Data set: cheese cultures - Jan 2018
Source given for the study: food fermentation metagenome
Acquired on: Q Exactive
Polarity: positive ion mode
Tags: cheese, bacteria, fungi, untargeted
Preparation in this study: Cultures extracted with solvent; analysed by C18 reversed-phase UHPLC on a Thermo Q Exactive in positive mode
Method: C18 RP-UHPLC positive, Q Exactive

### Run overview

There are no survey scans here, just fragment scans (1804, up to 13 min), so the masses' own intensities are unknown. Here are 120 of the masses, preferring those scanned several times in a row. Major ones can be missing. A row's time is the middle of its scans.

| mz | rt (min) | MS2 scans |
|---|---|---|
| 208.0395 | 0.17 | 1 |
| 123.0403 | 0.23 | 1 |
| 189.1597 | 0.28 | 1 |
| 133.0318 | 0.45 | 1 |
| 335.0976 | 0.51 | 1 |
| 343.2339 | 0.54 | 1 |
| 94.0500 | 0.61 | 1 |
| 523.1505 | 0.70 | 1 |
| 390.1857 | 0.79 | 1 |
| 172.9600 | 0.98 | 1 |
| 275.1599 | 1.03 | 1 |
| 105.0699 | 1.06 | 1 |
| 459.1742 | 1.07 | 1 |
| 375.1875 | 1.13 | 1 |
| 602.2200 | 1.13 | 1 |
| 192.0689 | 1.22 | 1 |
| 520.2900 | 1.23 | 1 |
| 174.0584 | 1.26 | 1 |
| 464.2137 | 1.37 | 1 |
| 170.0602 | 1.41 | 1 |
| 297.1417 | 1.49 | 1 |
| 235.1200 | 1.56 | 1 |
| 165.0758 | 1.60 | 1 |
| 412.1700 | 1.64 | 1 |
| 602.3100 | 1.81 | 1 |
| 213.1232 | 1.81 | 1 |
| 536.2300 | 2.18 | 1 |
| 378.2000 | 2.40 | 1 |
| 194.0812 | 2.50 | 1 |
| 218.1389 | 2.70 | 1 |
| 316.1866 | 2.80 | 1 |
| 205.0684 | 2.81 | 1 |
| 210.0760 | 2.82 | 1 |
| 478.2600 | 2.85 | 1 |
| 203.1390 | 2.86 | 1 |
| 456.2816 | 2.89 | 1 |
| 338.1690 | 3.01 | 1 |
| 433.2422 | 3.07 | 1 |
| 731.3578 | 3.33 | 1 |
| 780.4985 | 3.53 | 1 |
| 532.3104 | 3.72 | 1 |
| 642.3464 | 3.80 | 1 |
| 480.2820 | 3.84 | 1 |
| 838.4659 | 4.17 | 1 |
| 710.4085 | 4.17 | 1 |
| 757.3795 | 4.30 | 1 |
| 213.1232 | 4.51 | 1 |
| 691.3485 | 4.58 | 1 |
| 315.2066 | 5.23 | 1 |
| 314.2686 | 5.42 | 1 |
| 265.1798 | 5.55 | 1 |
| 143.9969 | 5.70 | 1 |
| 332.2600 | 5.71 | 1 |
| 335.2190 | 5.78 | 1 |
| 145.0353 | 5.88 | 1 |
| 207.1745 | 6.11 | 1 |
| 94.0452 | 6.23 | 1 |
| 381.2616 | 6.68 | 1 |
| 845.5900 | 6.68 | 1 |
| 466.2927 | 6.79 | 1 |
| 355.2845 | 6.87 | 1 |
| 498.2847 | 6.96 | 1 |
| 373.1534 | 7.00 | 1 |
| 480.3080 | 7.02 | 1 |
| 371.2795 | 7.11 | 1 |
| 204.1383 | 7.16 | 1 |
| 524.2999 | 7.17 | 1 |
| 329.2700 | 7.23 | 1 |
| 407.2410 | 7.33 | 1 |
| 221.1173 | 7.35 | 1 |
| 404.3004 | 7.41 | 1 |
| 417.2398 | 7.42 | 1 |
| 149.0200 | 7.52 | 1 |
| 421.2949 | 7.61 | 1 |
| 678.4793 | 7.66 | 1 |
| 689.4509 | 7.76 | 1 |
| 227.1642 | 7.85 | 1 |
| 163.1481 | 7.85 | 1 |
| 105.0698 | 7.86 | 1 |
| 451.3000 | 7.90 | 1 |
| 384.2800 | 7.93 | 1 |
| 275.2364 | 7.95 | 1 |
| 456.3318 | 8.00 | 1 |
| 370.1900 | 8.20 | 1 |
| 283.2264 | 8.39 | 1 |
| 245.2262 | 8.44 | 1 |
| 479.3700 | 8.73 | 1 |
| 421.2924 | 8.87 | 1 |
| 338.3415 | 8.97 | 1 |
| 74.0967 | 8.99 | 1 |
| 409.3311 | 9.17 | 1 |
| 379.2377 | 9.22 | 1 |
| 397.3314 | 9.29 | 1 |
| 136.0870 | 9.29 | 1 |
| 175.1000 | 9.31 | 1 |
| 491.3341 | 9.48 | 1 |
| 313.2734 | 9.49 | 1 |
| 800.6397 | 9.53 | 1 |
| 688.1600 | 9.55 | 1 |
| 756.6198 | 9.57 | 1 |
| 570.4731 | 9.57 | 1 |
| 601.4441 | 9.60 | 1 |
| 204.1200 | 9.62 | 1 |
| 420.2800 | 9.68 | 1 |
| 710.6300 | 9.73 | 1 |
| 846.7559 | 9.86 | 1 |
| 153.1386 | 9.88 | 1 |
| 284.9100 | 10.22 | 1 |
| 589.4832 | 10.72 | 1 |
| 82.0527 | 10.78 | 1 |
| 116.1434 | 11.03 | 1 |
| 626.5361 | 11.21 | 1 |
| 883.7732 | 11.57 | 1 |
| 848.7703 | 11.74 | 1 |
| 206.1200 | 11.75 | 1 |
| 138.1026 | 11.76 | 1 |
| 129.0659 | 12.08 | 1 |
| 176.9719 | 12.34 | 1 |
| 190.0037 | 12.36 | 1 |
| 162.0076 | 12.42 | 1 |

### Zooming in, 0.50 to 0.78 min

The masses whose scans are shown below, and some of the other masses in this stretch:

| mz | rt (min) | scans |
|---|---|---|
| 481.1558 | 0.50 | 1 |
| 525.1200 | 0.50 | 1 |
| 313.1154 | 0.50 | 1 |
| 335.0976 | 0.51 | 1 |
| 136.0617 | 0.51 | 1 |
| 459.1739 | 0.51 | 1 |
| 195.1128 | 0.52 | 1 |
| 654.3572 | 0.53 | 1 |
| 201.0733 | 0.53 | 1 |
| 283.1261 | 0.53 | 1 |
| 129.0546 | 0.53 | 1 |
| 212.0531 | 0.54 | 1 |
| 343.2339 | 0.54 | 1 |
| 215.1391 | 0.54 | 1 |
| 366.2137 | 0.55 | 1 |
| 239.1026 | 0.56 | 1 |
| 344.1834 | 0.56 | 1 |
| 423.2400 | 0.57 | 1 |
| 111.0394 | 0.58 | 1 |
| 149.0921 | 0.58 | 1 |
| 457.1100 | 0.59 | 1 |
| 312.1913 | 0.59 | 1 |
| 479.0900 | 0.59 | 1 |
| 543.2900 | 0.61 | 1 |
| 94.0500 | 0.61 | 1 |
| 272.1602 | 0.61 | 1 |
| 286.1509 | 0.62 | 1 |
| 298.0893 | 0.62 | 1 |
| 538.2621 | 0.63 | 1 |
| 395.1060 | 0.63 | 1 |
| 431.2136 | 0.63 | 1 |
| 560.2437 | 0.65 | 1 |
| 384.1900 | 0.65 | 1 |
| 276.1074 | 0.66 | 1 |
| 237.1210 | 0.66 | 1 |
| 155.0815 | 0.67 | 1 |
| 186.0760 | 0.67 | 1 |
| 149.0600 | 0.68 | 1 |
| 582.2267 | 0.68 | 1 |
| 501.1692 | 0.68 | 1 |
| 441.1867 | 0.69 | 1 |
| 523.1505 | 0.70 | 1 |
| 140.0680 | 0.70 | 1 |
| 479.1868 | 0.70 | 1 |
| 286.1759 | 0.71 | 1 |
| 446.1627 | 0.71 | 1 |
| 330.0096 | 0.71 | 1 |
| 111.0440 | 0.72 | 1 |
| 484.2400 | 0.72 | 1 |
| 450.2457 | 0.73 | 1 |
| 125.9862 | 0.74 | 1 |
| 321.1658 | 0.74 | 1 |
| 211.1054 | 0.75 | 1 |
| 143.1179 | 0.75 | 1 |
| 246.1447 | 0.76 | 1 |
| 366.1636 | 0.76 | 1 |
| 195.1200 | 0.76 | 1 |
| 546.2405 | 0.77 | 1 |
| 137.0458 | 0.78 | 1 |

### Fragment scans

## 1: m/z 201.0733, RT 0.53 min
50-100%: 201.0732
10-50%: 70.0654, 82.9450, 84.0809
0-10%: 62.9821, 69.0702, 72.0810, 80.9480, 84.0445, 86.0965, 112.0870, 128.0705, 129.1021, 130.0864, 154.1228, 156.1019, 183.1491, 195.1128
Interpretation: By mass alone: 128.0705 C6H10NO2+, 84.0445 C4H6NO+, 70.0654 C4H8N+, 69.0702 C5H9+. Possible markers: 70.0654 (proline immonium).

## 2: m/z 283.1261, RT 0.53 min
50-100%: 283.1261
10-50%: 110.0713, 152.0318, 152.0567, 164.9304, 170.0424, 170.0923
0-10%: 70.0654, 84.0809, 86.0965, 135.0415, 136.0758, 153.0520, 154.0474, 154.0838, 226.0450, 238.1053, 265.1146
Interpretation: Ion formula probably C11H20N2NaO5+. A better scan would help confirm this.
Assigned peaks:
  70.0654 C4H8N+
  84.0809 C5H10N+
  86.0965 C5H12N+
  135.0415 C6H8NaO2+
  136.0758 C8H10NO+
  152.0318 C5H7NNaO3+
  153.0520 C6H10NaO3+
  154.0474 C5H9NNaO3+
  154.0838 C6H13NNaO2+
  170.0424 C5H9NNaO4+
  238.1053 C10H17NNaO4+
  283.1261 C11H20N2NaO5+ precursor

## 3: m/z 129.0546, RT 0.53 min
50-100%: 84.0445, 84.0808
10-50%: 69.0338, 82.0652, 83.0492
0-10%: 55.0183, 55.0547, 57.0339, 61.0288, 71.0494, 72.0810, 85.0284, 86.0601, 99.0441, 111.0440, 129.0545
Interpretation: Losses from the precursor: CH2O2 to 83.0492, C2H4O2 to 69.0338. By mass alone: 111.0440 C6H7O2+, 85.0284 C4H5O2+, 84.0445 C4H6NO+, 83.0492 C5H7O+, 69.0338 C4H5O+, 57.0339 C3H5O+, 55.0547 C4H7+. Possible markers: 84.0445 (glutamate or glutamine fragment).

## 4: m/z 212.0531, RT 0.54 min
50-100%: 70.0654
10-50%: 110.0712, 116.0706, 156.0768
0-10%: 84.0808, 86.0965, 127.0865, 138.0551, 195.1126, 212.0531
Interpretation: Likely N-acetyl-dl-glutamic acid, CC(=O)NC(CCC(=O)O)C(=O)O (C7H11NO5, [M+Na]+). Likely class: Carboxylic acids and derivatives. This ion alone may not settle the call.
Assigned peaks:
  70.0654 C4H8N+
  116.0706 C5H10NO2+
  212.0531 C7H11NNaO5+ precursor

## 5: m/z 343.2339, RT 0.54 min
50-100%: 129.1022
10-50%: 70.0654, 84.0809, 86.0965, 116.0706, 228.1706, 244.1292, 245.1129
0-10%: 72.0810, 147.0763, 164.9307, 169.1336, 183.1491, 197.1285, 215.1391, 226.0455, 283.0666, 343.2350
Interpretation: [M+H]+ of C16H30N4O4; a weak lead is Lys-Val-Pro, CC(C)C(NC(=O)C(N)CCCCN)C(=O)N1CCCC1C(=O)O or something close to it. Likely class: Carboxylic acids and derivatives.
Assigned peaks:
  70.0654 C4H8N+
  72.0810 C4H10N+
  84.0809 C5H10N+
  86.0965 C5H12N+
  116.0706 C5H10NO2+
  129.1022 C6H13N2O+
  147.0763 C5H11N2O3+
  169.1336 C9H17N2O+
  183.1491 C10H19N2O+
  197.1285 C10H17N2O2+
  215.1391 C10H19N2O3+
  228.1706 C11H22N3O2+
  244.1292 C10H18N3O4+
  343.2350 C16H31N4O4+ precursor

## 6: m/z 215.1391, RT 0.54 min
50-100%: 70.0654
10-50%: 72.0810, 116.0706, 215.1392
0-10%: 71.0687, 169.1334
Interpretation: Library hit: H-Pro-Val-OH; C10H18N2O3; [M+H]+; C1CCC(C(=O)NC(C(=O)O)C(C)C)N1.
Assigned peaks:
  70.0654 C4H8N+ pyrrolinium (proline/pyrrolidine immonium)
  72.0810 C4H10N+ valine immonium
  116.0706 C5H10NO2+
  169.1334 C9H17N2O+
  215.1392 C10H19N2O3+ precursor

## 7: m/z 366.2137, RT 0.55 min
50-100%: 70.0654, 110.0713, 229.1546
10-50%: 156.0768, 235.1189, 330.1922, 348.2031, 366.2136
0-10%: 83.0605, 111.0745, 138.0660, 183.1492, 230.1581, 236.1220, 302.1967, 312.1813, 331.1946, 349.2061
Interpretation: Ion C17H28N5O4+, likely [M+H]+ of C17H27N5O4; structure open.
Assigned peaks:
  70.0654 C4H8N+
  110.0713 C5H8N3+
  156.0768 C6H10N3O2+
  183.1492 C10H19N2O+
  229.1546 C11H21N2O3+
  235.1189 C11H15N4O2+
  302.1967 C16H24N5O+
  330.1922 C17H24N5O2+
  348.2031 C17H26N5O3+
  366.2136 C17H28N5O4+ precursor
Structure candidates for C17H27N5O4 [M+H]+, most likely first:
  CC(C)CC(NC(=O)C1CCCN1C(=O)C(N)Cc1cnc[nH]1)C(=O)O, p=0.28
  CCC(C)C(NC(=O)C1CCCN1C(=O)C(N)Cc1cnc[nH]1)C(=O)O, p=0.17
  not listed, p=0.55

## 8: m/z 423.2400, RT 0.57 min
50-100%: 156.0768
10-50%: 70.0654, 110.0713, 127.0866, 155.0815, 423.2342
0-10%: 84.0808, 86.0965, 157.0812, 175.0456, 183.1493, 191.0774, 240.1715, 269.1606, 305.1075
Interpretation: By mass alone: 156.0768 C6H10N3O2+, 155.0815 C7H11N2O2+, 127.0866 C6H11N2O+, 110.0713 C5H8N3+, 86.0965 C5H12N+, 70.0654 C4H8N+. Possible markers: 110.0713 (histidine immonium), 70.0654 (proline immonium).

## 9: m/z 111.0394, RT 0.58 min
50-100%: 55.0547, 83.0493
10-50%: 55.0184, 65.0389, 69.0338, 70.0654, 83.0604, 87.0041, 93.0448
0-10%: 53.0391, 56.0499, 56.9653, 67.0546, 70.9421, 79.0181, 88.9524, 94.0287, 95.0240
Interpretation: Not annotated.

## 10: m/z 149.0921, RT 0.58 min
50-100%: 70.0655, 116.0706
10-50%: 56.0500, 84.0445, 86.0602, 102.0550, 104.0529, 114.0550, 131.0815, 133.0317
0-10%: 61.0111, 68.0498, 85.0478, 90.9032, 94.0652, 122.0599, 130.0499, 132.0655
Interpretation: [M+H]+ of C5H12N2O3; best candidate, uncertain: NC(CCCNO)C(=O)O. Likely class: Carboxylic acids and derivatives.
Assigned peaks:
  56.0500 C3H6N+
  68.0498 C4H6N+
  70.0655 C4H8N+
  84.0445 C4H6NO+
  86.0602 C4H8NO+
  102.0550 C4H8NO2+
  114.0550 C5H8NO2+
  131.0815 C5H11N2O2+
  132.0655 C5H10NO3+
Structure candidates for C5H12N2O3 [M+H]+, most likely first:
  NC(CCCNO)C(=O)O, p=0.63
  not listed, p=0.37

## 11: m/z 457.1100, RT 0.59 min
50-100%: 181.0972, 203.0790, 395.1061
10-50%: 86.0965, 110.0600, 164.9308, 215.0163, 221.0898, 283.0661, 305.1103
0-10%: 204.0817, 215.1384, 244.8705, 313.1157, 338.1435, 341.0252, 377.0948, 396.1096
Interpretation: By mass alone: 110.0600 C6H8NO+, 86.0965 C5H12N+. Tentative formulas, best first: C19H25N2O7S2+, score 0.37.

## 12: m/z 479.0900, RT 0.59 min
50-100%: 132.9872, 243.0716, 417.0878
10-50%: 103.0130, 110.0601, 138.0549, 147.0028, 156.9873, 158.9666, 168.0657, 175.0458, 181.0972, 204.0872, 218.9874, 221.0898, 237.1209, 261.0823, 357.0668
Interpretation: By mass alone: 168.0657 C8H10NO3+, 138.0549 C7H8NO2+, 110.0601 C6H8NO+.

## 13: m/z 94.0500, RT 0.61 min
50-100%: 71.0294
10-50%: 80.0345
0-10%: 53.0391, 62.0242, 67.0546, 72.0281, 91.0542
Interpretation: Ion formula probably C2H8NO3+. This ion alone may not settle the call. Some main peaks are unassigned, so the spectrum may be mixed.

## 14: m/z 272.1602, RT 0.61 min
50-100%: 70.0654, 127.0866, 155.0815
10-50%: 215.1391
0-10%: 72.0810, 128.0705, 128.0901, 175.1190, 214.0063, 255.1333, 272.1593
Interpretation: [M+H]+ of C12H21N3O4; a weak lead is Gly-Pro-Val, CC(C)C(NC(=O)C1CCCN1C(=O)CN)C(=O)O or something close to it.
Assigned peaks:
  70.0654 C4H8N+
  72.0810 C4H10N+
  127.0866 C6H11N2O+
  155.0815 C7H11N2O2+
  215.1391 C10H19N2O3+
  272.1593 C12H22N3O4+ precursor

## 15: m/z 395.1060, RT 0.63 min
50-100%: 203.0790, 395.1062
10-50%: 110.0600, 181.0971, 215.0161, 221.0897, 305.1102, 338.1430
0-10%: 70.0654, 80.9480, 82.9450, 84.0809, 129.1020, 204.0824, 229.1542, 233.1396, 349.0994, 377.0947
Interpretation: By mass alone: 110.0600 C6H8NO+, 84.0809 C5H10N+, 70.0654 C4H8N+. Tentative formulas, best first: C15H20N2NaO9+, score 0.23.

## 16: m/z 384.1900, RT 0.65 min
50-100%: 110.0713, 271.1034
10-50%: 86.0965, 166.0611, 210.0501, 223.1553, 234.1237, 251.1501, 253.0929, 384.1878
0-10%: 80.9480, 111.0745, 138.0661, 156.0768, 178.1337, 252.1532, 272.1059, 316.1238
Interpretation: [M+H]+ of C16H25N5O6; a weak lead is CCC(C)C(N)C(=O)NC(Cc1cnc[nH]1)C(=O)NC(CC(=O)O)C(=O)O or something close to it. Likely class: Polypeptides.
Assigned peaks:
  86.0965 C5H12N+
  110.0713 C5H8N3+
  138.0661 C6H8N3O+
  156.0768 C6H10N3O2+
  166.0611 C7H8N3O2+
  178.1337 C10H16N3+
  210.0501 C8H8N3O4+
  223.1553 C11H19N4O+
  234.1237 C12H16N3O2+
  251.1501 C12H19N4O2+
  253.0929 C10H13N4O4+
  271.1034 C10H15N4O5+
  384.1878 C16H26N5O6+ precursor
Structure candidates for C16H25N5O6 [M+H]+, most likely first:
  CCC(C)C(N)C(=O)NC(Cc1cnc[nH]1)C(=O)NC(CC(=O)O)C(=O)O, p=0.11
  CC(C)CC(N)C(=O)NC(Cc1cnc[nH]1)C(=O)NC(CC(=O)O)C(=O)O, p=0.03
  not listed, p=0.86

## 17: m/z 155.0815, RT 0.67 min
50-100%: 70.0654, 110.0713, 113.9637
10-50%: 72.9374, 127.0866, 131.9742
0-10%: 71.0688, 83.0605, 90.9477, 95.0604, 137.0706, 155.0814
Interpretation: The ion is C7H11N2O2+.

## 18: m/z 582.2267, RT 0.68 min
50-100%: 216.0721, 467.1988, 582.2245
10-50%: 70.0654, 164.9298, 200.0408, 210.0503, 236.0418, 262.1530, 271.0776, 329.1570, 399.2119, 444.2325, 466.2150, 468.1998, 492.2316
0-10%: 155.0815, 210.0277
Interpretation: By mass alone: 155.0815 C7H11N2O2+, 70.0654 C4H8N+. Tentative formulas, best first: C30H36N3O7S+, score 0.16; C26H36N3O12+, score 0.11.

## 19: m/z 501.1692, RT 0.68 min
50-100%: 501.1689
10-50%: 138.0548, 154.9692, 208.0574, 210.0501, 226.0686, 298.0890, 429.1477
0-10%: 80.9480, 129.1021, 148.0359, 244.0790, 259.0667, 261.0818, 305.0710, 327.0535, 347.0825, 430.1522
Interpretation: [M+Na]+ of C19H30N2O12; a weak lead is (NAG)(anNAM)-None, CC(=O)NC1C(OC2C3COC(O3)C(NC(C)=O)C2OC(C)C(=O)O)OC(CO)C(O)C1O or something close to it.
Assigned peaks:
  129.1021 C6H13N2O+
  138.0548 C7H8NO2+
  148.0359 C6H7NNaO2+
  154.9692 C2N2NaO5+
  208.0574 C8H11NNaO4+
  226.0686 C8H13NNaO5+
  244.0790 C8H15NNaO6+
  259.0667 C7H15O10+
  261.0818 C7H17O10+
  298.0890 C11H17NNaO7+
  305.0710 C8H17O12+
  327.0535 C8H16NaO12+
  429.1477 C16H26N2NaO10+
  501.1689 C19H30N2NaO12+ precursor
Structure candidates for C19H30N2O12 [M+Na]+, most likely first:
  (NAG)(anNAM)-None, CC(=O)NC1C(OC2C3COC(O3)C(NC(C)=O)C2OC(C)C(=O)O)OC(CO)C(O)C1O, p=0.38
  not listed, p=0.62

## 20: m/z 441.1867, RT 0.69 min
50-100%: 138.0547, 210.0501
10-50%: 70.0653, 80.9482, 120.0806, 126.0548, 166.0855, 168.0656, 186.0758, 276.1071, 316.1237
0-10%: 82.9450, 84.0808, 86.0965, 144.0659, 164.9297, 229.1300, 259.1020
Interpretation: Ion C20H29N2O9+, likely [M+H]+ of C20H28N2O9; structure open. A better scan would help confirm this.
Assigned peaks:
  70.0653 C4H8N+
  84.0808 C5H10N+
  120.0806 C8H10N+
  126.0548 C6H8NO2+
  138.0547 C7H8NO2+
  144.0659 C6H10NO3+
  166.0855 C9H12NO2+
  168.0656 C8H10NO3+
  186.0758 C8H12NO4+
  259.1020 C8H19O9+
  276.1071 C11H18NO7+

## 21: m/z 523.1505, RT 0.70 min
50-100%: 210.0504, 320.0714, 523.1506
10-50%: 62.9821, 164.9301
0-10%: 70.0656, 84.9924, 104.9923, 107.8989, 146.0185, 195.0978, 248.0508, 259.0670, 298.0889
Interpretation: Appears at about the same time as scan 19, and the two masses fit one molecule, C19H30N2O12, as [M+Na]+ there and [M+2Na-H]+ here. From this scan alone: Losses from the precursor: C8H13NO5 to 320.0714. By mass alone: 70.0656 C4H8N+.

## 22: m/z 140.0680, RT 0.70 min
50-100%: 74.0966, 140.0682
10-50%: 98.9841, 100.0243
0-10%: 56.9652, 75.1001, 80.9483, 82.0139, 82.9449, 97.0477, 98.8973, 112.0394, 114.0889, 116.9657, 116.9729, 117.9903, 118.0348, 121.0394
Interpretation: The ion is C5H11NNaO2+. Possibly formed in the source. Some main peaks are unassigned, so the spectrum may be mixed.

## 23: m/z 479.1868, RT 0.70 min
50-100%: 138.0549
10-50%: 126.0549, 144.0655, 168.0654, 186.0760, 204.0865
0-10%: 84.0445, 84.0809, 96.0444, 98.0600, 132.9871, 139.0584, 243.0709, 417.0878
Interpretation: Elutes with scan 19, and the two masses fit one molecule, C19H30N2O12, as [M+Na]+ there and [M+H]+ here. From this scan alone: Likely (NAG)(NAM)-None, CC(=O)NC1C(OC2C(CO)OC(O)C(NC(C)=O)C2OC(C)C(=O)O)OC(CO)C(O)C1O or a close isomer (C19H32N2O13, [M+H-H2O]+). Likely class: Organooxygen compounds.
Assigned peaks:
  126.0549 C6H8NO2+
  132.9871 C2HN2O5+
  138.0549 C7H8NO2+
  144.0655 C6H10NO3+
  168.0654 C8H10NO3+
  186.0760 C8H12NO4+
  204.0865 C8H14NO5+
Structure candidates, most likely first:
  (NAG)(NAM)-None, CC(=O)NC1C(OC2C(CO)OC(O)C(NC(C)=O)C2OC(C)C(=O)O)OC(CO)C(O)C1O as [M+H-H2O]+, p=0.48
  (NAG)(anNAM)-None, CC(=O)NC1C(OC2C3COC(O3)C(NC(C)=O)C2OC(C)C(=O)O)OC(CO)C(O)C1O as [M+H]+, p=0.07
  beta-MurNAc-(1->4)-GlcpNAc, CC(=O)NC1C(O)OC(CO)C(OC2OC(CO)C(O)C(OC(C)C(=O)O)C2NC(C)=O)C1O as [M+H-H2O]+, p=0.07
  CC(=O)NC1C(OC(=O)C(C)OC2C(O)C(CO)OC(O)C2NC(C)=O)OC(CO)C(O)C1O as [M+H-H2O]+, p=0.03
  not listed, p=0.35

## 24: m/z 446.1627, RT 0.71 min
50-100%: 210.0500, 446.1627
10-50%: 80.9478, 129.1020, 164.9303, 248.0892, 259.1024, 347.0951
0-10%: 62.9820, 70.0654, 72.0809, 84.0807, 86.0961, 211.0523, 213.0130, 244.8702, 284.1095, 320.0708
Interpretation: By mass alone: 129.1020 C6H13N2O+, 84.0807 C5H10N+, 70.0654 C4H8N+.

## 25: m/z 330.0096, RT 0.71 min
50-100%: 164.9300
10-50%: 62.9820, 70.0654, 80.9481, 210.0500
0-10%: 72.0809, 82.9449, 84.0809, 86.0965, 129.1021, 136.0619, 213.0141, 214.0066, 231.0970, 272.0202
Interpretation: By mass alone: 86.0965 C5H12N+, 84.0809 C5H10N+, 70.0654 C4H8N+. Tentative formulas, best first: C14H11Cl2FNO3+, score 0.20.

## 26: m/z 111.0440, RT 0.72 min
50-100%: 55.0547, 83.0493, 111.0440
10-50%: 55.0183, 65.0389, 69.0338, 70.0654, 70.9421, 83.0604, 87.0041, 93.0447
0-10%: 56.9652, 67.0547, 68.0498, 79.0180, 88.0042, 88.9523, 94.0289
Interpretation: Losses from the precursor: CO to 83.0493, C2H2O to 69.0338, CH2O2 to 65.0389. By mass alone: 83.0493 C5H7O+, 79.0180 C5H3O+, 69.0338 C4H5O+, 67.0547 C5H7+, 65.0389 C5H5+, 55.0547 C4H7+, 55.0183 C3H3O+.

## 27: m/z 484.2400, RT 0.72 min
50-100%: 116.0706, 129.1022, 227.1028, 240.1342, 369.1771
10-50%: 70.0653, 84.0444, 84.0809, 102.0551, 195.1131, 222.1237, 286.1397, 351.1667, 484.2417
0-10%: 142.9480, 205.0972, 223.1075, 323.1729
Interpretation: Ion C21H34N5O8+, likely [M+H]+ of C21H33N5O8; structure open.
Assigned peaks:
  70.0653 C4H8N+
  84.0444 C4H6NO+
  84.0809 C5H10N+
  102.0551 C4H8NO2+
  116.0706 C5H10NO2+
  129.1022 C6H13N2O+
  195.1131 C10H15N2O2+
  205.0972 C11H13N2O2+
  222.1237 C11H16N3O2+
  223.1075 C11H15N2O3+
  227.1028 C10H15N2O4+
  240.1342 C11H18N3O3+
  286.1397 C12H20N3O5+
  351.1667 C16H23N4O5+
  369.1771 C16H25N4O6+
  484.2417 C21H34N5O8+ precursor
Structure candidates, most likely first:
  NCCCCC(NC(=O)C1CCC(=O)N1)C(=O)NC(CCC(=O)O)C(=O)N1CCCC1C(=O)O as [M+H]+ (in silico), p=0.07
  NCCCCC(NC(=O)C(N)CCC(=O)O)C(=O)NC(CCC(=O)O)C(=O)N1CCCC1C(=O)O as [M+H-H2O]+ (in silico), p=0.05
  not listed, p=0.88

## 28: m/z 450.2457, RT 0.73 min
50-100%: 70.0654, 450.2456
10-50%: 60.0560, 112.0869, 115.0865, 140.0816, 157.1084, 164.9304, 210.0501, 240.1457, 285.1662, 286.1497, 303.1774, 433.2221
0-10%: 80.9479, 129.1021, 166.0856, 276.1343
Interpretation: [M+H]+ of C20H31N7O5; a weak lead is Arg-Gln-Phe, NC(=O)CCC(NC(=O)C(N)CCCN=C(N)N)C(=O)NC(Cc1ccccc1)C(=O)O or something close to it. Likely class: Polypeptides.
Assigned peaks:
  70.0654 C4H8N+
  112.0869 C5H10N3+
  115.0865 C5H11N2O+
  129.1021 C6H13N2O+
  140.0816 C6H10N3O+
  157.1084 C6H13N4O+
  166.0856 C9H12NO2+
  210.0501 C8H8N3O4+
  240.1457 C10H18N5O2+
  276.1343 C14H18N3O3+
  285.1662 C11H21N6O3+
  286.1497 C11H20N5O4+
  303.1774 C11H23N6O4+
  450.2456 C20H32N7O5+ precursor

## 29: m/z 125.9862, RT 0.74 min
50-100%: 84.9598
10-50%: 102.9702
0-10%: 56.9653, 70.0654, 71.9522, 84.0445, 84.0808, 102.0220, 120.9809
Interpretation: Probably not a sample metabolite as such: calcium adduct ion, CaC3H4NO2+.

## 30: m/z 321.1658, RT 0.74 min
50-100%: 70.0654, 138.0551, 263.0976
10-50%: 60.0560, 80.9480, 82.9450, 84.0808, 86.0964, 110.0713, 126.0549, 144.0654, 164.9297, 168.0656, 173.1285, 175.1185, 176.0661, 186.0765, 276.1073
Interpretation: Losses from the precursor: C2H7N to 276.1073. By mass alone: 173.1285 C8H17N2O2+, 144.0654 C6H10NO3+, 126.0549 C6H8NO2+, 110.0713 C5H8N3+, 86.0964 C5H12N+, 84.0808 C5H10N+, 70.0654 C4H8N+. Possible markers: 110.0713 (histidine immonium), 86.0964 (leucine or isoleucine immonium), 70.0654 (proline immonium).

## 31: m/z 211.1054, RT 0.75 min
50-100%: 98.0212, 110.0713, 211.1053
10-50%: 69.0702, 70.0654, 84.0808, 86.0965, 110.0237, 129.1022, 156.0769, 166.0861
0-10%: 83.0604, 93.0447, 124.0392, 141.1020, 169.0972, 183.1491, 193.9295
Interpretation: The ion is C8H16N2NaO3+. This ion alone may not settle the call.
Assigned peaks:
  69.0702 C5H9+
  70.0654 C4H8N+
  83.0604 C4H7N2+
  84.0808 C5H10N+
  86.0965 C5H12N+
  93.0447 C5H5N2+
  98.0212 C2H5NNaO2+
  110.0237 C5H4NO2+
  124.0392 C6H6NO2+
  129.1022 C6H13N2O+
  141.1020 C7H13N2O+
  169.0972 C8H13N2O2+
  211.1053 C8H16N2NaO3+ precursor

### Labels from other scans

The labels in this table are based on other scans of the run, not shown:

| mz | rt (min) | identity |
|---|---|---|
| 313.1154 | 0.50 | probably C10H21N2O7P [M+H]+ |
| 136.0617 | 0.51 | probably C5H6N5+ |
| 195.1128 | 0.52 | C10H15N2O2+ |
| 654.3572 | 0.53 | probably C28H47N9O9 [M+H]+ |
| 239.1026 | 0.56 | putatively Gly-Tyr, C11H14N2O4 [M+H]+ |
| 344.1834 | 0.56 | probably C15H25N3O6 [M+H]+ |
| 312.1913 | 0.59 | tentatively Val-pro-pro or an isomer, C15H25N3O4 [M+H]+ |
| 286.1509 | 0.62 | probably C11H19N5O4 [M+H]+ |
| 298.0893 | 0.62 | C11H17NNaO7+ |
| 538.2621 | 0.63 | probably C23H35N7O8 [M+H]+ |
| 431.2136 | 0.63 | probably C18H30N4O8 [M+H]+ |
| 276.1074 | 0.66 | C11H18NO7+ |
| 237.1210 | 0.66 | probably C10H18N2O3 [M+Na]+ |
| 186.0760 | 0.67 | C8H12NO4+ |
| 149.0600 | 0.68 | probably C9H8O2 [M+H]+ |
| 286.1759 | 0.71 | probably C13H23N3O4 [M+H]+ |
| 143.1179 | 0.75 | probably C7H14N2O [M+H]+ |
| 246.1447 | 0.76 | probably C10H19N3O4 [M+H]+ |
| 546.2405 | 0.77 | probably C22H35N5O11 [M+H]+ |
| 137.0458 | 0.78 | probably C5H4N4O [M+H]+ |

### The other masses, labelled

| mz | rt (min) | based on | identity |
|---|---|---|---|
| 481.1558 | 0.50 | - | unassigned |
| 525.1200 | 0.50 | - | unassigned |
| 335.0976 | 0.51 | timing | probably [M+Na]+ of the molecule that gives 313.1154 (C10H21N2O7P) |
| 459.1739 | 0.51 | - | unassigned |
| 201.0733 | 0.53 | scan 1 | unassigned |
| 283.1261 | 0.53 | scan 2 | tentatively C11H20N2NaO5+ |
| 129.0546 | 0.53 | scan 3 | unassigned |
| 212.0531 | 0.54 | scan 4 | likely N-acetyl-dl-glutamic acid, C7H11NO5 [M+Na]+ |
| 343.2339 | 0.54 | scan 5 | tentatively Lys-Val-Pro or an isomer, C16H30N4O4 [M+H]+ |
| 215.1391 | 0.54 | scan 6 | putatively H-Pro-Val-OH, C10H18N2O3 [M+H]+ |
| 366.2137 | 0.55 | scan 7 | probably C17H27N5O4 [M+H]+ |
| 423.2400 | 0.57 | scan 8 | unassigned |
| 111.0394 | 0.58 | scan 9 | unassigned |
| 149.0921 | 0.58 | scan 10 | tentatively NC(CCCNO)C(=O)O, C5H12N2O3 [M+H]+ |
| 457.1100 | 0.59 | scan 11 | unassigned |
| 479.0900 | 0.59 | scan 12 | unassigned |
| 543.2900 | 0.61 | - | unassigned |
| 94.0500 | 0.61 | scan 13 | tentatively C2H8NO3+ (the spectrum may be mixed) |
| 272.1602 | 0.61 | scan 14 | tentatively Gly-Pro-Val or an isomer, C12H21N3O4 [M+H]+ |
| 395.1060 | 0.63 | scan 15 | unassigned |
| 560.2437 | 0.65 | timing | probably [M+Na]+ of the molecule that gives 538.2621 (C23H35N7O8) |
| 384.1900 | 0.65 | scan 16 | tentatively CCC(C)C(N)C(=O)NC(Cc1cnc[nH]1)C(=O)NC(CC(=O)O)C(=O)O or an isomer, C16H25N5O6 [M+H]+ |
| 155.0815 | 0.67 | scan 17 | probably C7H11N2O2+ |
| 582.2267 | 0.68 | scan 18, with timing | probably [M+2Na-H]+ of the molecule that gives 538.2621 (C23H35N7O8) |
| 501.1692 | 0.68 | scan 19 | tentatively (NAG)(anNAM)-None or an isomer, C19H30N2O12 [M+Na]+ |
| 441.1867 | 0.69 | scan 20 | probably C20H28N2O9 [M+H]+ |
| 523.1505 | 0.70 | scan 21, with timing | probably [M+2Na-H]+ of the molecule that gives 501.1692 (tentatively (NAG)(anNAM)-None or an isomer) |
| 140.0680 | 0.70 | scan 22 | probably C5H11NNaO2+ (the spectrum may be mixed) |
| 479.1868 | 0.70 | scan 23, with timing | likely (NAG)(NAM)-None or an isomer, C19H32N2O13 [M+H-H2O]+, though it may just be [M+H]+ of the molecule that gives 501.1692 (tentatively (NAG)(anNAM)-None or an isomer) |
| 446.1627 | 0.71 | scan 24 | unassigned |
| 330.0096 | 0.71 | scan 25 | unassigned |
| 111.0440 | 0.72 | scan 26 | unassigned |
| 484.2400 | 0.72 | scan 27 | probably C21H33N5O8 [M+H]+ |
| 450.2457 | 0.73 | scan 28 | tentatively Arg-Gln-Phe or an isomer, C20H31N7O5 [M+H]+ |
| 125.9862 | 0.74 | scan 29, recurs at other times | probably a calcium adduct ion (perhaps background, or a peak's tail) |
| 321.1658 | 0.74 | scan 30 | unassigned |
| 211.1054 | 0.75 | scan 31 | probably C8H16N2NaO3+ |
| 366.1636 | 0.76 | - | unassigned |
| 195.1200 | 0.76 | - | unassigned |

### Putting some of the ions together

- At 0.50 min, 2 masses probably come from one molecule, C10H21N2O7P: 313.1154 [M+H]+ and 335.0976 [M+Na]+.
- At 0.63 min, 3 masses probably come from one molecule, C23H35N7O8: 538.2621 [M+H]+, 560.2437 [M+Na]+ and 582.2267 [M+2Na-H]+.
- At 0.68 min, 2 masses probably come from one molecule, tentatively (NAG)(anNAM)-None or an isomer (C19H30N2O12): 501.1692 [M+Na]+ and 523.1505 [M+2Na-H]+.